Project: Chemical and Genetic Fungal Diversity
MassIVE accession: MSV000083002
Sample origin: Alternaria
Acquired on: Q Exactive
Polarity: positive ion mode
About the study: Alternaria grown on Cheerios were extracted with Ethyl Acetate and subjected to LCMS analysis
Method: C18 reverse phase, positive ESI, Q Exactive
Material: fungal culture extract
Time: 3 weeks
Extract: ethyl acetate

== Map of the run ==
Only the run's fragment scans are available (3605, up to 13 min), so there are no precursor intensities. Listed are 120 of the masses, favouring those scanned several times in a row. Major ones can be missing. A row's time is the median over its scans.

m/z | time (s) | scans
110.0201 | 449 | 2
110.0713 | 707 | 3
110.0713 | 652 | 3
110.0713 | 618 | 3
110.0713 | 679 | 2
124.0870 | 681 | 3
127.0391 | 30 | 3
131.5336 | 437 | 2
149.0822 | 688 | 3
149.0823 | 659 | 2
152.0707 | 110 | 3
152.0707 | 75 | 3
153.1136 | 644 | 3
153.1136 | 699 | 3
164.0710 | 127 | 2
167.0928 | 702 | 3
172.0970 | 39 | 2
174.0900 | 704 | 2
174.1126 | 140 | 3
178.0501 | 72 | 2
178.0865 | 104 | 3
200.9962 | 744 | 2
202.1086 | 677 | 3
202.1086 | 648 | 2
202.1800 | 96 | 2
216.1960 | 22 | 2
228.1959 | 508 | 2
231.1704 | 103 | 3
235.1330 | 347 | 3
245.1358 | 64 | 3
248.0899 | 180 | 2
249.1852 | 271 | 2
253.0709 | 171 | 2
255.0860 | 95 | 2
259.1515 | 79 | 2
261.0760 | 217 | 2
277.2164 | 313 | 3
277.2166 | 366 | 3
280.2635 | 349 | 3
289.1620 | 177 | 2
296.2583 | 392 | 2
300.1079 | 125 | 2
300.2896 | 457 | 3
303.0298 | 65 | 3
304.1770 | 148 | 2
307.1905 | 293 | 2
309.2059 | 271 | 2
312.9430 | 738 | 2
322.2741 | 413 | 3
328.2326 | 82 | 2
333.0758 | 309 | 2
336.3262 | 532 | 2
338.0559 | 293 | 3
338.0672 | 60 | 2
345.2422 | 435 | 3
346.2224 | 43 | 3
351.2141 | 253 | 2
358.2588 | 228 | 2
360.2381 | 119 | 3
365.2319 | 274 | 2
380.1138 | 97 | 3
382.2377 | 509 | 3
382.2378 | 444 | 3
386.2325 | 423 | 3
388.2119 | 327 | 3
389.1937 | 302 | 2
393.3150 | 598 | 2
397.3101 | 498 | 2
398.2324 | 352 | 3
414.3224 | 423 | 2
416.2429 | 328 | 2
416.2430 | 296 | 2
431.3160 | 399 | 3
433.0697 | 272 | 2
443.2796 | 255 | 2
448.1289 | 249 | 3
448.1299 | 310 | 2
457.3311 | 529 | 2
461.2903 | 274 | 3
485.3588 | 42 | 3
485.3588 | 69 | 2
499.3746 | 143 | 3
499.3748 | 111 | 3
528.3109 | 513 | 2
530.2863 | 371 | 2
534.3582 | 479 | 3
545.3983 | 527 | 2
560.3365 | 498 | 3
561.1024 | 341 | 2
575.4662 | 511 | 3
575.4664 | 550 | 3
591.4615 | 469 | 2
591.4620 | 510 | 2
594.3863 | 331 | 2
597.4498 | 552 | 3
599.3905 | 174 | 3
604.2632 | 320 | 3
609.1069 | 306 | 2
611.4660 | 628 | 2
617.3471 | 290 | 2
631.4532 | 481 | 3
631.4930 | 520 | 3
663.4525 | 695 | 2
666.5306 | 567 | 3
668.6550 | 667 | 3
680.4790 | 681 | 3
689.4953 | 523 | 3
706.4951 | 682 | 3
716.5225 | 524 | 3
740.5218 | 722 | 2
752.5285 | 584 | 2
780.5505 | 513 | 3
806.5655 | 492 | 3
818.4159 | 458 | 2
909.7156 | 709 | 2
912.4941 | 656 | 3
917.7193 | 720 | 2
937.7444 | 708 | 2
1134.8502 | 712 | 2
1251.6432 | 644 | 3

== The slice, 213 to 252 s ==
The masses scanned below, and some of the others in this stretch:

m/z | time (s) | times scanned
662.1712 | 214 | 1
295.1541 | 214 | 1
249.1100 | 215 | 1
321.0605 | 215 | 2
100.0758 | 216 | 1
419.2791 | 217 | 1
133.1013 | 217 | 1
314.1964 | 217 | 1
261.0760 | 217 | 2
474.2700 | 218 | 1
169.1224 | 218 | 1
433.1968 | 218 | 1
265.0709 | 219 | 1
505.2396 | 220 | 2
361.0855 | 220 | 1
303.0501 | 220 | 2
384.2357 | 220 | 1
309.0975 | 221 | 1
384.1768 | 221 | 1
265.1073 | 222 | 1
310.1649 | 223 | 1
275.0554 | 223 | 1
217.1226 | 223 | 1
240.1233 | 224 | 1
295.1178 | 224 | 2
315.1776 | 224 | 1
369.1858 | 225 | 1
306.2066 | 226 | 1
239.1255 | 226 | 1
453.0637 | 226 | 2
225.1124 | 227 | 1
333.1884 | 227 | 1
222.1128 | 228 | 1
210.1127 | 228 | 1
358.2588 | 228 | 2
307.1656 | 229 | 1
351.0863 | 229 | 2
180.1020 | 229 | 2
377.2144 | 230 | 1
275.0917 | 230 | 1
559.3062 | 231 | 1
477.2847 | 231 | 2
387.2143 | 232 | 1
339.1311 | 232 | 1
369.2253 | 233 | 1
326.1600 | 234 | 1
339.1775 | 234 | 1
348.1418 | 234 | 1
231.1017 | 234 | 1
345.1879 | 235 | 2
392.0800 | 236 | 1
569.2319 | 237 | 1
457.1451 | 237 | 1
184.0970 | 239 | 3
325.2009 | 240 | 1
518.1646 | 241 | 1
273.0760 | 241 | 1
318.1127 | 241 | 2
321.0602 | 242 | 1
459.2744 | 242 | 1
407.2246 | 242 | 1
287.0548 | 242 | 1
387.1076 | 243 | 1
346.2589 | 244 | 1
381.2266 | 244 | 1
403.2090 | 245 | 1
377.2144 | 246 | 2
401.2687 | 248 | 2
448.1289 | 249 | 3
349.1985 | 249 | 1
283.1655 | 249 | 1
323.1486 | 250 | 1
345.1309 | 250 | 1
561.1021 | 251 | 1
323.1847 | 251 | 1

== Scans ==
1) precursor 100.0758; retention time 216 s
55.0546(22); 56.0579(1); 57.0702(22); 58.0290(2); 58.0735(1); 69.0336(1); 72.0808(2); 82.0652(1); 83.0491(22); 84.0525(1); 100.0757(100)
Composition C5H10NO+; not identified further.
Peak assignments:
- 100.0757: C5H10NO+ precursor
- 83.0491: C5H7O+ (NH3 lost)
- 82.0652: C5H8N+ (H2O lost)
- 72.0808: C4H10N+ (CO lost)
- 69.0336: C4H5O+ (CH5N lost)
- 58.0290: C2H4NO+ (C3H6 lost)
- 57.0702: C4H9+ (HNCO lost)
- 55.0546: C4H7+ (CH3NO lost)

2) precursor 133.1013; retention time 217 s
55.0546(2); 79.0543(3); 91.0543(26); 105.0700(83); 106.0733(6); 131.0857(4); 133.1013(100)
Composition C10H13+; not identified further.
Peak assignments:
- 133.1013: C10H13+ precursor
- 105.0700: C8H9+ (C2H4 lost)
- 91.0543: C7H7+ (C3H6 lost)

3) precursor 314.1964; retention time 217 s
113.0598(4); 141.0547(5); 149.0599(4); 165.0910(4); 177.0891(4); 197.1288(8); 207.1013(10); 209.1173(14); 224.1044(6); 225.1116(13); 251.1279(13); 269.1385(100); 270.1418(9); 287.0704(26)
Composition C16H28NO5+; not identified further.
Peak assignments:
- 269.1385: C14H21O5+ (C2H7N lost)
- 251.1279: C14H19O4+
- 225.1116: C12H17O4+ (C4H11NO lost)
- 209.1173: C12H17O3+
- 165.0910: C10H13O2+
- 149.0599: C9H9O2+
- 141.0547: C7H9O3+

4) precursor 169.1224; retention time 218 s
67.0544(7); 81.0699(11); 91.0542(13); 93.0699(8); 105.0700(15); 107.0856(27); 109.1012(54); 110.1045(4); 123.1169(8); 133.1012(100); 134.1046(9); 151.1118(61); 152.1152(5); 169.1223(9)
Composition C10H17O2+; not identified further.
Peak assignments:
- 169.1223: C10H17O2+ precursor
- 151.1118: C10H15O+ (H2O lost)
- 133.1012: C10H13+ (2 H2O lost)
- 123.1169: C9H15+ (CH2O2 lost)
- 109.1012: C8H13+ (C2H4O2 lost)
- 107.0856: C8H11+ (C2H6O2 lost)
- 105.0700: C8H9+
- 93.0699: C7H9+ (C3H8O2 lost)
- 91.0542: C7H7+
- 81.0699: C6H9+ (C4H8O2 lost)
- 67.0544: C5H7+

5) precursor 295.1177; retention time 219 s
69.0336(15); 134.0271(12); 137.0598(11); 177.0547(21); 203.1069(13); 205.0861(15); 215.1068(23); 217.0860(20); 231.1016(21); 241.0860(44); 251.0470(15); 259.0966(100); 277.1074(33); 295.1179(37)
Ion C15H19O6+, likely [M+H]+ of C15H18O6; structure open.
Chance of each structure for C15H18O6 [M+H]+:
- COc1cc(O)c2c(c1)C1CC(O)C(O)CC1(C)OC2=O (0.29)
- Scytalol A, COc1cc(O)c2c(c1)C(O)C1CC(C)(O)OCC1C2=O (0.03)
- none of these (0.68)
Peak assignments:
- 295.1179: C15H19O6+ precursor
- 277.1074: C15H17O5+ (H2O lost)
- 259.0966: C15H15O4+ (2 H2O lost)
- 241.0860: C15H13O3+ (3 H2O lost)
- 231.1016: C14H15O3+ (CH2O2 + H2O lost)
- 217.0860: C13H13O3+ (C2H6O3 lost)
- 215.1068: C14H15O2+ (CH4O4 lost)
- 205.0861: C12H13O3+ (C3H6O3 lost)
- 203.1069: C13H15O2+ (C2H4O4 lost)
- 177.0547: C10H9O3+
- 137.0598: C8H9O2+
- 69.0336: C4H5O+

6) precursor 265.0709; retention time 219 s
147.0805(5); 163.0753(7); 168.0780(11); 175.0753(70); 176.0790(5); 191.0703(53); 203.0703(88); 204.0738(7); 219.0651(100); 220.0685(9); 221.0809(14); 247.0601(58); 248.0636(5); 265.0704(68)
Ion C13H13O6+, likely [M+H]+ of C13H12O6; structure open.
Chance of each structure for C13H12O6 [M+H]+:
- COc1cc(O)c2c(c1)C1OC(=O)CC1(C)OC2=O (0.14)
- none of these (0.86)
Peak assignments:
- 265.0704: C13H13O6+ precursor
- 247.0601: C13H11O5+ (H2O lost)
- 221.0809: C12H13O4+ (CO2 lost)
- 219.0651: C12H11O4+ (CH2O2 lost)
- 203.0703: C12H11O3+ (CH2O3 lost)
- 191.0703: C11H11O3+ (C2H2O3 lost)
- 175.0753: C11H11O2+ (C2H2O4 lost)
- 163.0753: C10H11O2+
- 147.0805: C10H11O+

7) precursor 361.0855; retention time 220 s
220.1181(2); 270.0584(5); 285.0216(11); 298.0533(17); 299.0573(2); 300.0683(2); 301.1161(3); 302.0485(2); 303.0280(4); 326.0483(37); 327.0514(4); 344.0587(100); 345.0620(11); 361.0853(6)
Ion formula probably C17H17N2O5S+.
Peak assignments:
- 361.0853: C17H17N2O5S+ precursor
- 344.0587: C17H14NO5S+ (NH3 lost)
- 326.0483: C17H12NO4S+ (H2O + NH3 lost)
- 298.0533: C16H12NO3S+ (CH5NO2 lost)
- 285.0216: C15H9O4S+ (C2H8N2O lost)
- 270.0584: C15H12NO2S+ (C2H5NO3 lost)

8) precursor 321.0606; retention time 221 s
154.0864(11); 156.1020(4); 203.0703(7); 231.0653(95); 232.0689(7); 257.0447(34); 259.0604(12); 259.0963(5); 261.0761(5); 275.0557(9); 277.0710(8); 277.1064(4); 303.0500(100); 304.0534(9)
Ion C15H13O8+, likely [M+H]+ of C15H12O8; structure open. Class: Benzene and substituted derivatives.
Peak assignments:
- 303.0500: C15H11O7+ (H2O lost)
- 277.0710: C14H13O6+ (CO2 lost)
- 275.0557: C14H11O6+ (CH2O2 lost)
- 259.0604: C14H11O5+ (CH2O3 lost)
- 257.0447: C14H9O5+ (CH2O2 + H2O lost)
- 231.0653: C13H11O4+ (C2H2O4 lost)
- 203.0703: C12H11O3+

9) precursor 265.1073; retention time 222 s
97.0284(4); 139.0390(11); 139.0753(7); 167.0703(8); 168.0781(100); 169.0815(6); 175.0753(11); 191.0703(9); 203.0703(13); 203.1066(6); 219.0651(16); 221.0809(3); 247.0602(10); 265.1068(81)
Composition C14H17O5+; not identified further.
Peak assignments:
- 265.1068: C14H17O5+ precursor
- 219.0651: C12H11O4+ (C2H6O lost)
- 203.1066: C13H15O2+ (CH2O3 lost)
- 203.0703: C12H11O3+ (C2H6O2 lost)
- 191.0703: C11H11O3+ (C3H6O2 lost)
- 175.0753: C11H11O2+ (C3H6O3 lost)
- 168.0781: C9H12O3+•
- 167.0703: C9H11O3+ (C5H6O2 lost)
- 139.0753: C8H11O2+
- 139.0390: C7H7O3+
- 97.0284: C5H5O2+

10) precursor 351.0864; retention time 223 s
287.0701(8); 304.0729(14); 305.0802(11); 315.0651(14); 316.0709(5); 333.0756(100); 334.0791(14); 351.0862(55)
Composition C20H15O6+; not identified further.
Peak assignments:
- 351.0862: C20H15O6+ precursor
- 333.0756: C20H13O5+ (H2O lost)
- 315.0651: C20H11O4+ (2 H2O lost)
- 305.0802: C19H13O4+ (CH2O2 lost)
- 304.0729: C19H12O4+•
- 287.0701: C19H11O3+ (CH2O2 + H2O lost)

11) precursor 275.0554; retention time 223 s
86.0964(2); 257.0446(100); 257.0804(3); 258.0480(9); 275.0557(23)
Ion formula probably C14H11O6+.
Peak assignments:
- 275.0557: C14H11O6+ precursor
- 257.0446: C14H9O5+ (H2O lost)

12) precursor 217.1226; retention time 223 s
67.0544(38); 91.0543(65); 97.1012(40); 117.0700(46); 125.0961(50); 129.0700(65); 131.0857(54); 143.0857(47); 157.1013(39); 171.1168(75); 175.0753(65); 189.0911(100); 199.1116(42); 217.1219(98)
Composition C14H17O2+; not identified further.
Peak assignments:
- 217.1219: C14H17O2+ precursor
- 199.1116: C14H15O+ (H2O lost)
- 189.0911: C12H13O2+ (C2H4 lost)
- 175.0753: C11H11O2+ (C3H6 lost)
- 171.1168: C13H15+ (CH2O2 lost)
- 157.1013: C12H13+ (C2H4O2 lost)
- 143.0857: C11H11+ (C3H6O2 lost)
- 131.0857: C10H11+ (C4H6O2 lost)
- 129.0700: C10H9+ (C4H8O2 lost)
- 125.0961: C8H13O+ (C6H4O lost)
- 117.0700: C9H9+
- 97.1012: C7H13+
- 91.0543: C7H7+
- 67.0544: C5H7+

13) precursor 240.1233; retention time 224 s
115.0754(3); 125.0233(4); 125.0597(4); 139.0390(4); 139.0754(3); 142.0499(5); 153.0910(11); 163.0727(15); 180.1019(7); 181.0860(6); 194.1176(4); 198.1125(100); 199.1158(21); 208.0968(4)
Ion C12H18NO4+, likely [M+H]+ of C12H17NO4; structure open.
Peak assignments:
- 208.0968: C11H14NO3+ (CH4O lost)
- 198.1125: C10H16NO3+ (C2H2O lost)
- 181.0860: C10H13O3+ (C2H5NO lost)
- 180.1019: C10H14NO2+ (C2H4O2 lost)
- 153.0910: C9H13O2+ (C3H5NO2 lost)
- 142.0499: C6H8NO3+ (C6H10O lost)
- 125.0233: C6H5O3+

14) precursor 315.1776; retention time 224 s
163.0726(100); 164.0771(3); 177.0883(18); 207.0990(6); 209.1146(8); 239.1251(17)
Composition C12H23N6O4+; not identified further. Another ion of the same compound would help confirm this.
Peak assignments:
- 239.1251: C9H15N6O2+ (C3H8O2 lost)
- 209.1146: C8H13N6O+
- 163.0726: C6H7N6+

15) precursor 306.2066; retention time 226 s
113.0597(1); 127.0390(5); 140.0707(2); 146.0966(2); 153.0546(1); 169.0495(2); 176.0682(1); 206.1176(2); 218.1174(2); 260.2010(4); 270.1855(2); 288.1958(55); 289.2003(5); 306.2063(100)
Composition C18H28NO3+; not identified further.
Peak assignments:
- 306.2063: C18H28NO3+ precursor
- 288.1958: C18H26NO2+ (H2O lost)
- 270.1855: C18H24NO+ (2 H2O lost)
- 260.2010: C17H26NO+ (CH2O2 lost)
- 127.0390: C6H7O3+

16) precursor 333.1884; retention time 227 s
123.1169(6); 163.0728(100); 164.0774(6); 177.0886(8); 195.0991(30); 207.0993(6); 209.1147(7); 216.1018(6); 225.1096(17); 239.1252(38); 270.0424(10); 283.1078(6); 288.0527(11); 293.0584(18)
Ion C12H25N6O5+, likely [M+H]+ of C12H24N6O5; structure open.
Chance of each structure for C12H24N6O5 [M+H]+:
- COCN(COC)c1nc(NCO)nc(N(COC)COC)n1 (0.47)
- COCNc1nc(N(CO)COC)nc(N(COC)COC)n1 (0.30)
- none of these (0.23)
Peak assignments:
- 239.1252: C9H15N6O2+
- 177.0886: C7H9N6+
- 163.0728: C6H7N6+

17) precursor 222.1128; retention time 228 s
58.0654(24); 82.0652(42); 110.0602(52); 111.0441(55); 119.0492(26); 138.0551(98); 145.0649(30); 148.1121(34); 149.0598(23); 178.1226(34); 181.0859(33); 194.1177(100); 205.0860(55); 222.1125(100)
Composition C12H16NO3+; not identified further.
Peak assignments:
- 222.1125: C12H16NO3+ precursor
- 205.0860: C12H13O3+ (NH3 lost)
- 194.1177: C11H16NO2+ (CO lost)
- 181.0859: C10H13O3+ (C2H3N lost)
- 178.1226: C11H16NO+ (CO2 lost)
- 149.0598: C9H9O2+ (C3H7NO lost)
- 148.1121: C10H14N+ (C2H2O3 lost)
- 145.0649: C10H9O+ (C2H7NO2 lost)
- 138.0551: C7H8NO2+ (C5H8O lost)
- 119.0492: C8H7O+
- 111.0441: C6H7O2+
- 110.0602: C6H8NO+
- 82.0652: C5H8N+
- 58.0654: C3H8N+

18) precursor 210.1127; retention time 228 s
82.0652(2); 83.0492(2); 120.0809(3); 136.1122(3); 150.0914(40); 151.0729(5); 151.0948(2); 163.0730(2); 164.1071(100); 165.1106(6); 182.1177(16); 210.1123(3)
Composition C11H16NO3+; not identified further.
Peak assignments:
- 210.1123: C11H16NO3+ precursor
- 182.1177: C10H16NO2+ (CO lost)
- 164.1071: C10H14NO+ (CH2O2 lost)
- 150.0914: C9H12NO+ (C2H4O2 lost)

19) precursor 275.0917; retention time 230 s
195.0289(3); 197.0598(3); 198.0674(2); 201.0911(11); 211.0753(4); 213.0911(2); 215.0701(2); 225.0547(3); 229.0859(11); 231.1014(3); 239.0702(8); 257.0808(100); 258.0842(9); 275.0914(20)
Composition C15H15O5+; not identified further. Class: Benzopyrans.
Peak assignments:
- 275.0914: C15H15O5+ precursor
- 257.0808: C15H13O4+ (H2O lost)
- 239.0702: C15H11O3+ (2 H2O lost)
- 229.0859: C14H13O3+ (CH2O2 lost)
- 201.0911: C13H13O2+ (C2H2O3 lost)

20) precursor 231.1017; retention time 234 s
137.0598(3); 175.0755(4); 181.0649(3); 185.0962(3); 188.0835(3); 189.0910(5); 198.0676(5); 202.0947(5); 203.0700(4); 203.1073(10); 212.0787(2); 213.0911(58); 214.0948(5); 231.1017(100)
Composition C14H15O3+; not identified further.
Peak assignments:
- 231.1017: C14H15O3+ precursor
- 213.0911: C14H13O2+ (H2O lost)
- 203.1073: C13H15O2+ (CO lost)
- 203.0700: C12H11O3+ (C2H4 lost)
- 189.0910: C12H13O2+ (C2H2O lost)
- 185.0962: C13H13O+ (CH2O2 lost)
- 181.0649: C13H9O+
- 175.0755: C11H11O2+ (C3H4O lost)
- 137.0598: C8H9O2+ (C6H6O lost)

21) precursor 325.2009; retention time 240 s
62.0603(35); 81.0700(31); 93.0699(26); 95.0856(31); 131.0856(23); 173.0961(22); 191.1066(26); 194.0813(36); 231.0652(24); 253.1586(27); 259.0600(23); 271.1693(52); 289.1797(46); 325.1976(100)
Precursor loses 2 H2O to 289.1797, 3 H2O to 271.1693. Fragments with one fitting formula: 131.0856 C10H11+, 95.0856 C7H11+, 93.0699 C7H9+, 81.0700 C6H9+, 62.0603 C2H8NO+.

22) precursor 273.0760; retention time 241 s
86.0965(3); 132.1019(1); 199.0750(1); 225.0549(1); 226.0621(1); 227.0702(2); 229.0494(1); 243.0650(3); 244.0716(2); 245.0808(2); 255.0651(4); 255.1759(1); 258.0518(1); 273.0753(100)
Precursor loses H2O to 255.0651, CO to 245.0808, CH2O to 243.0650, CH2O2 to 227.0702. Fragments with one fitting formula: 132.1019 C6H14NO2+, 86.0965 C5H12N+.

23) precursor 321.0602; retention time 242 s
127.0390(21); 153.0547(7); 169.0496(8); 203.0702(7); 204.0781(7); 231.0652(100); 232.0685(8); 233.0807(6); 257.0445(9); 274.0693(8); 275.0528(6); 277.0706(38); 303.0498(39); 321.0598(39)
Tentatively alternarian acid, COc1cc(O)c(C(=O)O)c(-c2c(C)cc(C(=O)O)oc2=O)c1 or a related isomer (C15H12O8, [M+H]+).
Chance of each structure for C15H12O8 [M+H]+:
- alternarian acid, COc1cc(O)c(C(=O)O)c(-c2c(C)cc(C(=O)O)oc2=O)c1 (0.10)
- Alternatain B, COc1cc(O)c(C(=O)O)c(-c2cc(=O)oc(C(=O)O)c2C)c1 (0.05)
- none of these (0.85)
Peak assignments:
- 321.0598: C15H13O8+ precursor
- 303.0498: C15H11O7+ (H2O lost)
- 277.0706: C14H13O6+ (CO2 lost)
- 257.0445: C14H9O5+ (CH2O2 + H2O lost)
- 233.0807: C13H13O4+ (C2O4 lost)
- 231.0652: C13H11O4+ (C2H2O4 lost)
- 203.0702: C12H11O3+
- 169.0496: C8H9O4+
- 153.0547: C8H9O3+
- 127.0390: C6H7O3+

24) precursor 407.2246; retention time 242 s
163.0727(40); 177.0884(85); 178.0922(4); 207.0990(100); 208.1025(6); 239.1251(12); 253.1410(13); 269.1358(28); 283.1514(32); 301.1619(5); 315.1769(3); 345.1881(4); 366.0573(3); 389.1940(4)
Ion C15H31N6O7+, likely [M+H]+ of C15H30N6O7; structure open.
Chance of each structure for C15H30N6O7 [M+H]+:
- COCOCN(COC)c1nc(N(CO)COC)nc(N(COC)COC)n1 (0.49)
- none of these (0.51)
Peak assignments:
- 301.1619: C11H21N6O4+
- 207.0990: C8H11N6O+
- 177.0884: C7H9N6+
- 163.0727: C6H7N6+

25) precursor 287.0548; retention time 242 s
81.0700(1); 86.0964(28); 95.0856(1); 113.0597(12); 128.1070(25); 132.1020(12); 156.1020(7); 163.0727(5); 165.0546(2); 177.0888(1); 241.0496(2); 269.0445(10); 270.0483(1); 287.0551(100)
Precursor loses H2O to 269.0445. Fragments with one fitting formula: 132.1020 C6H14NO2+, 113.0597 C6H9O2+, 86.0964 C5H12N+.

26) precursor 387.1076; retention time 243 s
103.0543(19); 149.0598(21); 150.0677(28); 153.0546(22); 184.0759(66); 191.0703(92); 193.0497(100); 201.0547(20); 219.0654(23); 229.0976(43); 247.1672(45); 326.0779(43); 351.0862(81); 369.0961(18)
Precursor loses H2O to 369.0961, 2 H2O to 351.0862. Fragments with one fitting formula: 153.0546 C8H9O3+, 103.0543 C8H7+.

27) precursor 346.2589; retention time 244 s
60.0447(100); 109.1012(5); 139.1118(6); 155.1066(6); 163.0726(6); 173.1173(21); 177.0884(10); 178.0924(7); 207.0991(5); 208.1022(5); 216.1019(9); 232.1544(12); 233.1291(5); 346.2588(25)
Ion formula probably C18H36NO5+. A better scan would help confirm this.
Peak assignments:
- 346.2588: C18H36NO5+ precursor
- 232.1544: C11H22NO4+
- 173.1173: C9H17O3+
- 155.1066: C9H15O2+
- 139.1118: C9H15O+
- 109.1012: C8H13+

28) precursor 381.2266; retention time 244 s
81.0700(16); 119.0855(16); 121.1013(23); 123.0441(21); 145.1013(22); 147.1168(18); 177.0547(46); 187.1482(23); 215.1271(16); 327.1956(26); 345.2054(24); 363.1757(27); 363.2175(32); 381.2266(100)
Precursor loses 2 H2O to 345.2054, 3 H2O to 327.1956. Fragments with one fitting formula: 147.1168 C11H15+, 145.1013 C11H13+, 123.0441 C7H7O2+, 119.0855 C9H11+, 81.0700 C6H9+.

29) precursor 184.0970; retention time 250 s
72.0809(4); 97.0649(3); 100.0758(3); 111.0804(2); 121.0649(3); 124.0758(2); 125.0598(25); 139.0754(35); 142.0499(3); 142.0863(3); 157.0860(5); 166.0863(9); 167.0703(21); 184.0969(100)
Ion C9H14NO3+, likely [M+H]+ of C9H13NO3; structure open.
Chance of each structure for C9H13NO3 [M+H]+:
- 3-Aipta, CC(=O)C1=C(O)C(C(C)C)NC1=O (0.15)
- none of these (0.85)
Peak assignments:
- 184.0969: C9H14NO3+ precursor
- 167.0703: C9H11O3+ (NH3 lost)
- 166.0863: C9H12NO2+ (H2O lost)
- 157.0860: C8H13O3+ (HCN lost)
- 142.0863: C7H12NO2+ (C2H2O lost)
- 142.0499: C6H8NO3+ (C3H6 lost)
- 139.0754: C8H11O2+ (CH3NO lost)
- 125.0598: C7H9O2+ (C2H5NO lost)
- 124.0758: C7H10NO+ (C2H4O2 lost)
- 121.0649: C8H9O+ (CH5NO2 lost)
- 111.0804: C7H11O+ (C2H3NO2 lost)
- 100.0758: C5H10NO+ (C4H4O2 lost)
- 97.0649: C6H9O+ (C3H5NO2 lost)
- 72.0809: C4H10N+

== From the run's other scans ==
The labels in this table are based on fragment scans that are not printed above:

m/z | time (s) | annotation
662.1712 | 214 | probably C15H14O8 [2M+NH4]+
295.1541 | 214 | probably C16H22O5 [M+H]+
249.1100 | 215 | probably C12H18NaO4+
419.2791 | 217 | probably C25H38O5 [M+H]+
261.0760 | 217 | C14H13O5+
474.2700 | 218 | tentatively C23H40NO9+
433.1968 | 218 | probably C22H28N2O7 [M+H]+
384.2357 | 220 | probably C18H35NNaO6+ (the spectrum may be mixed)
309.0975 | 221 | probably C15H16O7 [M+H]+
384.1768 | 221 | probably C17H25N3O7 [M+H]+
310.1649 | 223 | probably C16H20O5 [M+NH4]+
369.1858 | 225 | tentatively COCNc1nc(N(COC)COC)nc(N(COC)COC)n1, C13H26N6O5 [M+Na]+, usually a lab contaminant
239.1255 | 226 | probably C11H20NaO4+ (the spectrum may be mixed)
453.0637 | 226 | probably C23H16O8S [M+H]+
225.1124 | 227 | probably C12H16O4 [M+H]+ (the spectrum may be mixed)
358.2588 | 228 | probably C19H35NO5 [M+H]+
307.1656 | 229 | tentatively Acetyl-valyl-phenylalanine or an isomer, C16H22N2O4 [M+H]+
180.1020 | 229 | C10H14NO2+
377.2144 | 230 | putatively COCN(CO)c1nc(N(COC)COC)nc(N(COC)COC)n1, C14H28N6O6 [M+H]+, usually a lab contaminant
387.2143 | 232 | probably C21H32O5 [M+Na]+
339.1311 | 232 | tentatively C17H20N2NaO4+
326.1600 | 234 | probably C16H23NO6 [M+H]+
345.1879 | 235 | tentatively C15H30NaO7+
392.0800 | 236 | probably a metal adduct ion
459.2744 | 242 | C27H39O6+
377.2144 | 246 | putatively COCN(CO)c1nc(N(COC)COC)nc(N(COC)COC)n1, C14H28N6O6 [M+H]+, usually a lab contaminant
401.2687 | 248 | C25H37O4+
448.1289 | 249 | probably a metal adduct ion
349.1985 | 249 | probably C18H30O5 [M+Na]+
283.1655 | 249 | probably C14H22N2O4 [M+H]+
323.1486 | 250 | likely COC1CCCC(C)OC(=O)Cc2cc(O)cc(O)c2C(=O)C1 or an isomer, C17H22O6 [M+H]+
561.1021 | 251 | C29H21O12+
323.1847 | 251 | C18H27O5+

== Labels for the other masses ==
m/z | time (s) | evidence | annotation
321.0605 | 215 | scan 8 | probably C15H12O8 [M+H]+
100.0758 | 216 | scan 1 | C5H10NO+
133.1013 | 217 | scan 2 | C10H13+
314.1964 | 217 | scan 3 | C16H28NO5+
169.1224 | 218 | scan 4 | C10H17O2+
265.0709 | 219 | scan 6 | probably C13H12O6 [M+H]+
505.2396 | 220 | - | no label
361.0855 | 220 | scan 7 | tentatively C17H17N2O5S+
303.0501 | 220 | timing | probably [M+H-H2O]+ of the molecule that gives 321.0605 (C15H12O8)
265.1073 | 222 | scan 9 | C14H17O5+
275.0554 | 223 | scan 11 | tentatively C14H11O6+
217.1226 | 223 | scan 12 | C14H17O2+
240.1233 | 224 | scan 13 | probably C12H17NO4 [M+H]+
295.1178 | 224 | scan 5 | probably C15H18O6 [M+H]+
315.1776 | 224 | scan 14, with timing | probably [M+H-H2O]+ of the molecule that gives 333.1884 (C12H24N6O5)
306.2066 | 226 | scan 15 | C18H28NO3+
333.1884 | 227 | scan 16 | probably C12H24N6O5 [M+H]+
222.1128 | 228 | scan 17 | C12H16NO3+
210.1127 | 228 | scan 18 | C11H16NO3+
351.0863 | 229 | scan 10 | C20H15O6+
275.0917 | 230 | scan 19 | C15H15O5+
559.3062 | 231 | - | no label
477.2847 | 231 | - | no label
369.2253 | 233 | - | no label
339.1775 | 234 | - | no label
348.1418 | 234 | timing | probably [M+Na]+ of the molecule that gives 326.1600 (C16H23NO6)
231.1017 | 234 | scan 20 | C14H15O3+
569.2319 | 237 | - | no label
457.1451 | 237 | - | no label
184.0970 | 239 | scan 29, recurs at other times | probably C9H13NO3 [M+H]+ (perhaps background, or a peak's tail)
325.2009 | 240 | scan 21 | no label
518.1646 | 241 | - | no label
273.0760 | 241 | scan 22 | no label
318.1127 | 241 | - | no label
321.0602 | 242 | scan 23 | tentatively alternarian acid or an isomer, C15H12O8 [M+H]+
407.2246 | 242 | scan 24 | probably C15H30N6O7 [M+H]+
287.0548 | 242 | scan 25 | no label
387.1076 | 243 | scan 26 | no label
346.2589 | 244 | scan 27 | tentatively C18H36NO5+
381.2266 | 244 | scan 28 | no label
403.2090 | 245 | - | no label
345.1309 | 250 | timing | probably [M+Na]+ of the molecule that gives 323.1486 (likely COC1CCCC(C)OC(=O)Cc2cc(O)cc(O)c2C(=O)C1 or an isomer)

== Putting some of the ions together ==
- At 215 s, 2 masses probably come from one molecule, C15H12O8: 321.0605 [M+H]+ and 303.0501 [M+H-H2O]+.
- At 227 s, 2 masses probably come from one molecule, C12H24N6O5: 333.1884 [M+H]+ and 315.1776 [M+H-H2O]+.
- At 234 s, 2 masses probably come from one molecule, C16H23NO6: 326.1600 [M+H]+ and 348.1418 [M+Na]+.
- At 250 s, 2 masses probably come from one molecule, likely COC1CCCC(C)OC(=O)Cc2cc(O)cc(O)c2C(=O)C1 or an isomer (C17H22O6): 323.1486 [M+H]+ and 345.1309 [M+Na]+.